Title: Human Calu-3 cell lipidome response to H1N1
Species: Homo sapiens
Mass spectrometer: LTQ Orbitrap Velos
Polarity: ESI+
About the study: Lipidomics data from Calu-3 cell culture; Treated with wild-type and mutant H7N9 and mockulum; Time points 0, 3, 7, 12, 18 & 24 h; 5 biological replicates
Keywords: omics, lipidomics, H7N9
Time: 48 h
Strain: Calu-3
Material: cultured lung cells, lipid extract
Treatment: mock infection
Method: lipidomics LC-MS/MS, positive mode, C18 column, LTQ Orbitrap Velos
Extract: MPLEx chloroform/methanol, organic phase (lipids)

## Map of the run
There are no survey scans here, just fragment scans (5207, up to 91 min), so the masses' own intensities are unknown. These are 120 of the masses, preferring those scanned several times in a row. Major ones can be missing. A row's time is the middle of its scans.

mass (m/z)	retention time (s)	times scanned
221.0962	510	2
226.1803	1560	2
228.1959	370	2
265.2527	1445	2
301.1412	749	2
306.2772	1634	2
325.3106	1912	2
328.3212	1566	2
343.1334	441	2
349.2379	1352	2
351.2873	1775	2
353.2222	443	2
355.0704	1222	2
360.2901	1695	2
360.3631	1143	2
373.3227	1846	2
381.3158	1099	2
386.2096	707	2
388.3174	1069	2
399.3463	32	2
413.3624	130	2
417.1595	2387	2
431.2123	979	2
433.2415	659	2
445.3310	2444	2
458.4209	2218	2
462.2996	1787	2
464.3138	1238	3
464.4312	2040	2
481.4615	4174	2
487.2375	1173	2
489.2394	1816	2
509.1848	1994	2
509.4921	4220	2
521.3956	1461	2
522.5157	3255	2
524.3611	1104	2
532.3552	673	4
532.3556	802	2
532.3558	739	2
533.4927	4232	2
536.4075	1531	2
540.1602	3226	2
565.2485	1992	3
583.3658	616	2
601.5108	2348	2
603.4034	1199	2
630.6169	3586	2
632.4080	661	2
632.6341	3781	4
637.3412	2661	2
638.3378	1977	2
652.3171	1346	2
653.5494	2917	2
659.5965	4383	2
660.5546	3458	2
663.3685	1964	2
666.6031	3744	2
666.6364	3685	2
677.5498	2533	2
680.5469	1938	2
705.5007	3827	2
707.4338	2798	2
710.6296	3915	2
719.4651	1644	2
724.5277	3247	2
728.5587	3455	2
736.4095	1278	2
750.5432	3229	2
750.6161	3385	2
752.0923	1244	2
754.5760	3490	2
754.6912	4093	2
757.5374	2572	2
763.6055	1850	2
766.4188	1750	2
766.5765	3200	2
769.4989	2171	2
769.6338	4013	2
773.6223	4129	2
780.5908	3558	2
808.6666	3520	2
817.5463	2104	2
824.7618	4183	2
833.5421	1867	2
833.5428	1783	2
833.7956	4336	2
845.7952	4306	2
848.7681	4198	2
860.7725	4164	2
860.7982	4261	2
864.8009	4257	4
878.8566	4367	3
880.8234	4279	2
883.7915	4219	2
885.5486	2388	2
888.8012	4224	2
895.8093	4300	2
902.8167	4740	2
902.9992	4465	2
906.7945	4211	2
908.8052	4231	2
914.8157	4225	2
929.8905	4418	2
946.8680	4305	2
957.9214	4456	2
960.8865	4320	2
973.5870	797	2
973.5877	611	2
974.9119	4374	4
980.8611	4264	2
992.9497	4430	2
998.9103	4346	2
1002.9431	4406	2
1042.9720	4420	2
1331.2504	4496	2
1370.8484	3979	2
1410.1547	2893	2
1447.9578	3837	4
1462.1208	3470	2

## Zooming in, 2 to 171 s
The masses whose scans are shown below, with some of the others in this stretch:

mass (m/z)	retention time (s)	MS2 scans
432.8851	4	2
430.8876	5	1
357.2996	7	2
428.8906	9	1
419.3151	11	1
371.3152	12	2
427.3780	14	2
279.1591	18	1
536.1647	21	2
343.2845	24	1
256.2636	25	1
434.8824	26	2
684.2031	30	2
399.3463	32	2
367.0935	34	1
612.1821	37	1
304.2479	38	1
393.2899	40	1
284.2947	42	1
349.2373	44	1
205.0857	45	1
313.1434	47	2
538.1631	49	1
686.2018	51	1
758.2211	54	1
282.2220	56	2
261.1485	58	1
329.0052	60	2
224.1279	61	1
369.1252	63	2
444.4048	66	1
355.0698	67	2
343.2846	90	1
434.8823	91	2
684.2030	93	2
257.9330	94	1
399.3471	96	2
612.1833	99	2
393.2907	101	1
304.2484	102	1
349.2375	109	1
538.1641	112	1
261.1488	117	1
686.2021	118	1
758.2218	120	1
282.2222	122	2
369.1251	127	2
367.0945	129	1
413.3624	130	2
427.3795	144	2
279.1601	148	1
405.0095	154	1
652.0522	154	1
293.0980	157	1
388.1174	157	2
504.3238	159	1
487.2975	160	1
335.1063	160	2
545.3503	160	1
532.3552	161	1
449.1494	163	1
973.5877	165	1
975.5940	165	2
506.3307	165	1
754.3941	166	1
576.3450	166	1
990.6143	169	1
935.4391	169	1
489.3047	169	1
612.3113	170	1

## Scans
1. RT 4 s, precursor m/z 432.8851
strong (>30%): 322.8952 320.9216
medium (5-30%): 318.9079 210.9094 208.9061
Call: Likely inorganic or metal-containing ion.

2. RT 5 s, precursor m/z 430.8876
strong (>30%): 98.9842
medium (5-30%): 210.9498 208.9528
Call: Likely inorganic or metal-containing ion.

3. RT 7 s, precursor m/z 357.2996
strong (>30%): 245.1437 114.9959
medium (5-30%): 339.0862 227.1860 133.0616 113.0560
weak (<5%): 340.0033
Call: Ion formula C21H41O4+; adduct and structure open. A better scan would help confirm this. Some main peaks are unassigned, so the spectrum may be mixed.

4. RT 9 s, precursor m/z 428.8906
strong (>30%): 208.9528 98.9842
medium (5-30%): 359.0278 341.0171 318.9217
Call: Likely Tris(1,3-dichloro-2-propyl) phosphate, O=P(OC(CCl)CCl)(OC(CCl)CCl)OC(CCl)CCl or a close isomer (C9H15Cl6O4P, [M+H]+).
Possible structures for C9H15Cl6O4P [M+H]+ (probability):
  Tris(1,3-dichloro-2-propyl) phosphate, O=P(OC(CCl)CCl)(OC(CCl)CCl)OC(CCl)CCl 40%
  other 60%
Peak formulas, by exact mass:
  208.9528 C3H8Cl2O4P+

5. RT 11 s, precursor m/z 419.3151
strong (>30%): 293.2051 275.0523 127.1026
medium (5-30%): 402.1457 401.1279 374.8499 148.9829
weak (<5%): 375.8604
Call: Best ion formula, uncertain: C26H43O4+. A better scan would help confirm this. Some main peaks are unassigned, so the spectrum may be mixed.

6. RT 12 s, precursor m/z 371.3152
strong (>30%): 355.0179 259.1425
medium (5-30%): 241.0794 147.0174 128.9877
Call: Ion formula C22H43O4+; adduct and structure open. A better scan would help confirm this. Some main peaks are unassigned, so the spectrum may be mixed.

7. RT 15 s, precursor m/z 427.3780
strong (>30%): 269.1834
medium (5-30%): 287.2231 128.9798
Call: Ion formula C26H51O4+; adduct and structure open. A better scan would help confirm this. Some main peaks are unassigned, so the spectrum may be mixed.

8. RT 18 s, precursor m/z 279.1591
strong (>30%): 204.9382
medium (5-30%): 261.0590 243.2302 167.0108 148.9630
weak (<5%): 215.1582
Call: Ion formula C16H23O4+; adduct and structure open. A better scan would help confirm this. Some main peaks are unassigned, so the spectrum may be mixed.

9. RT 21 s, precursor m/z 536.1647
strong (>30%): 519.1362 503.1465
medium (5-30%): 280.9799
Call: Likely siloxane background ion. A better scan would help confirm this.

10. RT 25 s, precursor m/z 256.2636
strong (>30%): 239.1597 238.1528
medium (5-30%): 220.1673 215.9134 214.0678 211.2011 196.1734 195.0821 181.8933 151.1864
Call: Best ion formula, uncertain: C16H34NO+. Some main peaks are unassigned, so the spectrum may be mixed.

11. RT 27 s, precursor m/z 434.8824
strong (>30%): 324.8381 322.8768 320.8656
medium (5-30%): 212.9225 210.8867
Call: Likely inorganic or metal-containing ion. A better scan would help confirm this.

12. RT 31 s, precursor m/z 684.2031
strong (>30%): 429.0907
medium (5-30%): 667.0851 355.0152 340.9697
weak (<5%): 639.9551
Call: Likely siloxane background ion. A better scan would help confirm this.

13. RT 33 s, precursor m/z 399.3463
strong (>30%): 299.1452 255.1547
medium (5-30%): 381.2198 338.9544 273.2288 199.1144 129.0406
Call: Ion formula C24H47O4+; adduct and structure open. A better scan would help confirm this. Some main peaks are unassigned, so the spectrum may be mixed.

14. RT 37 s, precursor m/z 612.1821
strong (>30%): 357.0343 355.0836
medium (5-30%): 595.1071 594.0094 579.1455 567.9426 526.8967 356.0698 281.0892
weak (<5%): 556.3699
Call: Tentative formulas, best first: C29H30N3O12+, score 0.11.

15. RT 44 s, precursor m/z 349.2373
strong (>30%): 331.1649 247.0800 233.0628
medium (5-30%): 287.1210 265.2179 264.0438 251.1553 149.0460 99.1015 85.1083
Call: Best ion formula, uncertain: C21H33O4+. A better scan would help confirm this. Some main peaks are unassigned, so the spectrum may be mixed.

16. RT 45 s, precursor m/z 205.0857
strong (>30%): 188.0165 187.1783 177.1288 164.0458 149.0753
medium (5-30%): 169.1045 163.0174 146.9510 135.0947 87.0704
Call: Best ion formula, uncertain: C12H13O3+. A better scan would help confirm this. Some main peaks are unassigned, so the spectrum may be mixed.

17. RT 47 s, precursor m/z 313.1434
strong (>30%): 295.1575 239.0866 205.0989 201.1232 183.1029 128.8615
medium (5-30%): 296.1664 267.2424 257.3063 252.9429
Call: Best ion formula, uncertain: C19H21O4+. A better scan would help confirm this. Some main peaks are unassigned, so the spectrum may be mixed.

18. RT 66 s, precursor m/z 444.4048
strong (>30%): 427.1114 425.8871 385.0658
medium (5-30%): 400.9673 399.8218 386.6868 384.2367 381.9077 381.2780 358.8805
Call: Best ion formula, uncertain: C26H54NO4+. Some main peaks are unassigned, so the spectrum may be mixed.

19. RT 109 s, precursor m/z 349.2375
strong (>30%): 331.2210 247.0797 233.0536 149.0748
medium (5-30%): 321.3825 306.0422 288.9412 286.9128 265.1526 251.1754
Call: Best ion formula, uncertain: C21H33O4+. Some main peaks are unassigned, so the spectrum may be mixed.

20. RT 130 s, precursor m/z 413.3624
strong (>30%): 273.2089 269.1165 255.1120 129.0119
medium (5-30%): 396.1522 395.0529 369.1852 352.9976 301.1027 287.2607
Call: Best ion formula, uncertain: C25H49O4+. A better scan would help confirm this. Some main peaks are unassigned, so the spectrum may be mixed.

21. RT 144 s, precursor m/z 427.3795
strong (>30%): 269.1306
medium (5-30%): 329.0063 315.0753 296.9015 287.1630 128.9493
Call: Best ion formula, uncertain: C26H51O4+. A better scan would help confirm this. Some main peaks are unassigned, so the spectrum may be mixed.

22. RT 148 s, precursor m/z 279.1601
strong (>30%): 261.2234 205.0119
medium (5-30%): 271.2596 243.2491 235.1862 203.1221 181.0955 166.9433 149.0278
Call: Best ion formula, uncertain: C16H23O4+. A better scan would help confirm this. Some main peaks are unassigned, so the spectrum may be mixed.

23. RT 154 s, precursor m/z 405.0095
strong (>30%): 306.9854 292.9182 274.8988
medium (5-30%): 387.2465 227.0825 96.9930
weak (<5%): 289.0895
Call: Best ion formula, uncertain: C9H15N2O12P2+. A better scan would help confirm this.

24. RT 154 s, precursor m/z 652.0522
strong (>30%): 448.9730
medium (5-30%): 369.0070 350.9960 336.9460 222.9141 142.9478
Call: Likely inorganic or metal-containing ion.

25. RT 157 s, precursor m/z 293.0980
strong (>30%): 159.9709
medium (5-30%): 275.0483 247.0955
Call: Ion formula C10H17N2O8+; adduct and structure open. A better scan would help confirm this. Some main peaks are unassigned, so the spectrum may be mixed.

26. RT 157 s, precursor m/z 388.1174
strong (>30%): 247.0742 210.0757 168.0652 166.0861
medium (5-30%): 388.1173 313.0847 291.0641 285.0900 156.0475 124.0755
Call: Likely O=C(O)CNC(=O)C(CS)NC(=O)CCC(NCc1ccco1)C(=O)O or a close isomer (C15H21N3O7S, [M+H]+).
Peak formulas, by exact mass:
  388.1173 precursor
  313.0847 C13H17N2O5S+ (C2H5NO2 lost)
  291.0641 C10H15N2O6S+ (C5H7NO lost)
  285.0900 C12H17N2O4S+
  247.0742 C9H15N2O4S+
  210.0757 C10H12NO4+
  168.0652 C8H10NO3+
  166.0861 C9H12NO2+
  156.0475 C7H10NOS+
  124.0755 C7H10NO+

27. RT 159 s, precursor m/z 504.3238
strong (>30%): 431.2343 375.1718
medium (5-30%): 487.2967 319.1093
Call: Best ion formula, uncertain: C29H47NO4P+.
Possible structures for C29H43O4P [M+NH4]+ (probability):
  CC(C)(C)c1cc2c(c(C(C)(C)C)c1)OP(=O)(O)Oc1c(cc(C(C)(C)C)cc1C(C)(C)C)C2 29%
  other 71%
Peak formulas, by exact mass:
  487.2967 C29H44O4P+ (NH3 lost)
  431.2343 C25H36O4P+ (C4H11N lost)
  375.1718 C21H28O4P+
  319.1093 C17H20O4P+

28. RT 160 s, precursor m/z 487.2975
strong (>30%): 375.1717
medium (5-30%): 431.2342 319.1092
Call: Ion C29H44O4P+, likely [M+H]+ of C29H43O4P; structure open.
Possible structures for C29H43O4P [M+H]+ (probability):
  CC(C)(C)c1cc2c(c(C(C)(C)C)c1)OP(=O)(O)Oc1c(cc(C(C)(C)C)cc1C(C)(C)C)C2 33%
  CC(C)(C)c1ccc2c(C(C)(C)C)c1Cc1c(C(C)(C)C)ccc(c1C(C)(C)C)OP(=O)(O)O2 4%
  COP1(=O)Oc2c(cc(C(C)(C)C)cc2C(C)(C)C)-c2cc(C(C)(C)C)cc(C(C)(C)C)c2O1 4%
  CC(C)(C)c1cc2c(c(C(C)(C)C)c1)Cc1c(cc(C(C)(C)C)cc1C(C)(C)C)OP(=O)(O)O2 4%
  other 55%
Peak formulas, by exact mass:
  431.2342 C25H36O4P+ (C4H8 lost)
  375.1717 C21H28O4P+
  319.1092 C17H20O4P+

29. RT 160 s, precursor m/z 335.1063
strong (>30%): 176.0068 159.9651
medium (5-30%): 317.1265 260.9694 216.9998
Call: Ion formula C16H19N2O4S+; adduct and structure open. A better scan would help confirm this. Some main peaks are unassigned, so the spectrum may be mixed.

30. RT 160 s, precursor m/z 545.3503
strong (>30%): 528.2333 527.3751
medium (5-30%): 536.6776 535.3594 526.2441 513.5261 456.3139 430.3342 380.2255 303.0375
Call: Best ion formula, uncertain: C31H50N2O4P+. This ion alone may not settle the call. Some main peaks are unassigned, so the spectrum may be mixed.

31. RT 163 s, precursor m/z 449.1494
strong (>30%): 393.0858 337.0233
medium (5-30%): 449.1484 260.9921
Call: Best ion formula, uncertain: C19H31O8P2+. A better scan would help confirm this.
Possible structures for C19H30O8P2 [M+H]+ (probability):
  CC(C)(C)c1ccc(OP2(=O)OCC3(COP(=O)(O)OC3)CO2)c(C(C)(C)C)c1 32%
  other 68%
Peak formulas, by exact mass:
  449.1484 precursor
  393.0858 C15H23O8P2+ (C4H8 lost)
  337.0233 C11H15O8P2+
  260.9921 C5H11O8P2+

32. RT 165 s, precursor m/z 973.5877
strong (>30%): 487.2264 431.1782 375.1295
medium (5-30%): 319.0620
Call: Best ion formula, uncertain: C58H87O8P2+. A better scan would help confirm this.

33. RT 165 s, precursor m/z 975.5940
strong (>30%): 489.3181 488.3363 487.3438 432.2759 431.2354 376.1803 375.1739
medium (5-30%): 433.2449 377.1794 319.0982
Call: Best ion formula, uncertain: C58H87O8P2+. The selected precursor is its M+2 isotope peak.

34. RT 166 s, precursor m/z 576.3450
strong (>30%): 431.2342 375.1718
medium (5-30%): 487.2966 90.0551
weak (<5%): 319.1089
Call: Tentative formulas, best first: C32H51NO6P+, score 0.61. Assuming C32H51NO6P+: assigned ions: 487.2966 C29H44O4P+, 431.2342 C25H36O4P+, 375.1718 C21H28O4P+, 319.1089 C17H20O4P+, 90.0551 C3H8NO2+.

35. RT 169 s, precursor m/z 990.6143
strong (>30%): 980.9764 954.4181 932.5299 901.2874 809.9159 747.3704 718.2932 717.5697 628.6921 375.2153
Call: Best ion formula, uncertain: C58H90NO8P2+. This ion alone may not settle the call.

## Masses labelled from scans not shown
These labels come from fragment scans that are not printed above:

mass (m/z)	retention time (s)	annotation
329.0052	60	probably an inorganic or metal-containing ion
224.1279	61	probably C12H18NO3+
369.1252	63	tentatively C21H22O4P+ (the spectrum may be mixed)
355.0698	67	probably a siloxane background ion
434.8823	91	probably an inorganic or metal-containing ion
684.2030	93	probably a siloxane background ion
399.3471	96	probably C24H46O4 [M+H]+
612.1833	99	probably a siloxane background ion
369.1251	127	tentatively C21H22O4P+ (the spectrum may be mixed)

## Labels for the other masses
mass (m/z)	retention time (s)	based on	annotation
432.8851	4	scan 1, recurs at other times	probably an inorganic or metal-containing ion (perhaps background, or a peak's tail)
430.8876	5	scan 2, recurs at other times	probably an inorganic or metal-containing ion (perhaps background, or a peak's tail)
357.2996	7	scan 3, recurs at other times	probably C21H41O4+ (the spectrum may be mixed) (perhaps background, or a peak's tail)
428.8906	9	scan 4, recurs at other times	likely Tris(1,3-dichloro-2-propyl) phosphate or an isomer, C9H15Cl6O4P [M+H]+, usually a lab contaminant (perhaps background, or a peak's tail)
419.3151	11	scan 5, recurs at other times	tentatively C26H43O4+ (the spectrum may be mixed) (perhaps background, or a peak's tail)
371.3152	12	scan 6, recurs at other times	probably C22H43O4+ (the spectrum may be mixed) (perhaps background, or a peak's tail)
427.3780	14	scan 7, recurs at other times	probably C26H51O4+ (the spectrum may be mixed) (perhaps background, or a peak's tail)
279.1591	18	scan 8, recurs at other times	probably C16H23O4+ (the spectrum may be mixed) (perhaps background, or a peak's tail)
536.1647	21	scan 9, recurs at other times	probably a siloxane background ion (perhaps background, or a peak's tail)
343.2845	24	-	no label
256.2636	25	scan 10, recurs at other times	tentatively C16H34NO+ (the spectrum may be mixed) (perhaps background, or a peak's tail)
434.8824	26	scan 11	probably an inorganic or metal-containing ion
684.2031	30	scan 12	probably a siloxane background ion
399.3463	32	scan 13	probably C24H47O4+ (the spectrum may be mixed)
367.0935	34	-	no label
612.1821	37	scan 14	no label
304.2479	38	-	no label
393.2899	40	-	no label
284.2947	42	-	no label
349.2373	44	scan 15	tentatively C21H33O4+ (the spectrum may be mixed)
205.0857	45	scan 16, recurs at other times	tentatively C12H13O3+ (the spectrum may be mixed) (perhaps background, or a peak's tail)
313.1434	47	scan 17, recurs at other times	tentatively C19H21O4+ (the spectrum may be mixed) (perhaps background, or a peak's tail)
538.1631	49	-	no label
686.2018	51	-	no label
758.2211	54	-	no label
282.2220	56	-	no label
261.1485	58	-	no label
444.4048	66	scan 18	tentatively C26H54NO4+ (the spectrum may be mixed)
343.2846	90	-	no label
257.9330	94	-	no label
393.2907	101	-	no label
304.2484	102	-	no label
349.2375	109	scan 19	tentatively C21H33O4+ (the spectrum may be mixed)
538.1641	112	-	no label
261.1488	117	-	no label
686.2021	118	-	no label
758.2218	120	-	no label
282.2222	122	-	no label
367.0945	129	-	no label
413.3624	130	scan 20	tentatively C25H49O4+ (the spectrum may be mixed)
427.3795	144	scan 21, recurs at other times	tentatively C26H51O4+ (the spectrum may be mixed) (perhaps background, or a peak's tail)
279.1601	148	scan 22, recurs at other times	tentatively C16H23O4+ (the spectrum may be mixed) (perhaps background, or a peak's tail)
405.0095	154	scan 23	tentatively C9H15N2O12P2+
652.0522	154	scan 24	probably an inorganic or metal-containing ion
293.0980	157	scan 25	probably C10H17N2O8+ (the spectrum may be mixed)
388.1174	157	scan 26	likely O=C(O)CNC(=O)C(CS)NC(=O)CCC(NCc1ccco1)C(=O)O or an isomer, C15H21N3O7S [M+H]+
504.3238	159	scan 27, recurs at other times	tentatively C29H47NO4P+ (perhaps background, or a peak's tail)
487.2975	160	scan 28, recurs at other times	probably C29H43O4P [M+H]+ (perhaps background, or a peak's tail)
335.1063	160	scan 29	probably C16H19N2O4S+ (the spectrum may be mixed)
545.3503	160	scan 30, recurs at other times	tentatively C31H50N2O4P+ (the spectrum may be mixed) (perhaps background, or a peak's tail)
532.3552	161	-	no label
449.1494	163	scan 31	tentatively C19H31O8P2+
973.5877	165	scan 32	tentatively C58H87O8P2+
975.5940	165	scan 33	perhaps an isotope peak of C58H87O8P2+
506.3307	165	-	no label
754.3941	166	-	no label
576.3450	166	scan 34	no label
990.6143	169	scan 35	tentatively C58H90NO8P2+
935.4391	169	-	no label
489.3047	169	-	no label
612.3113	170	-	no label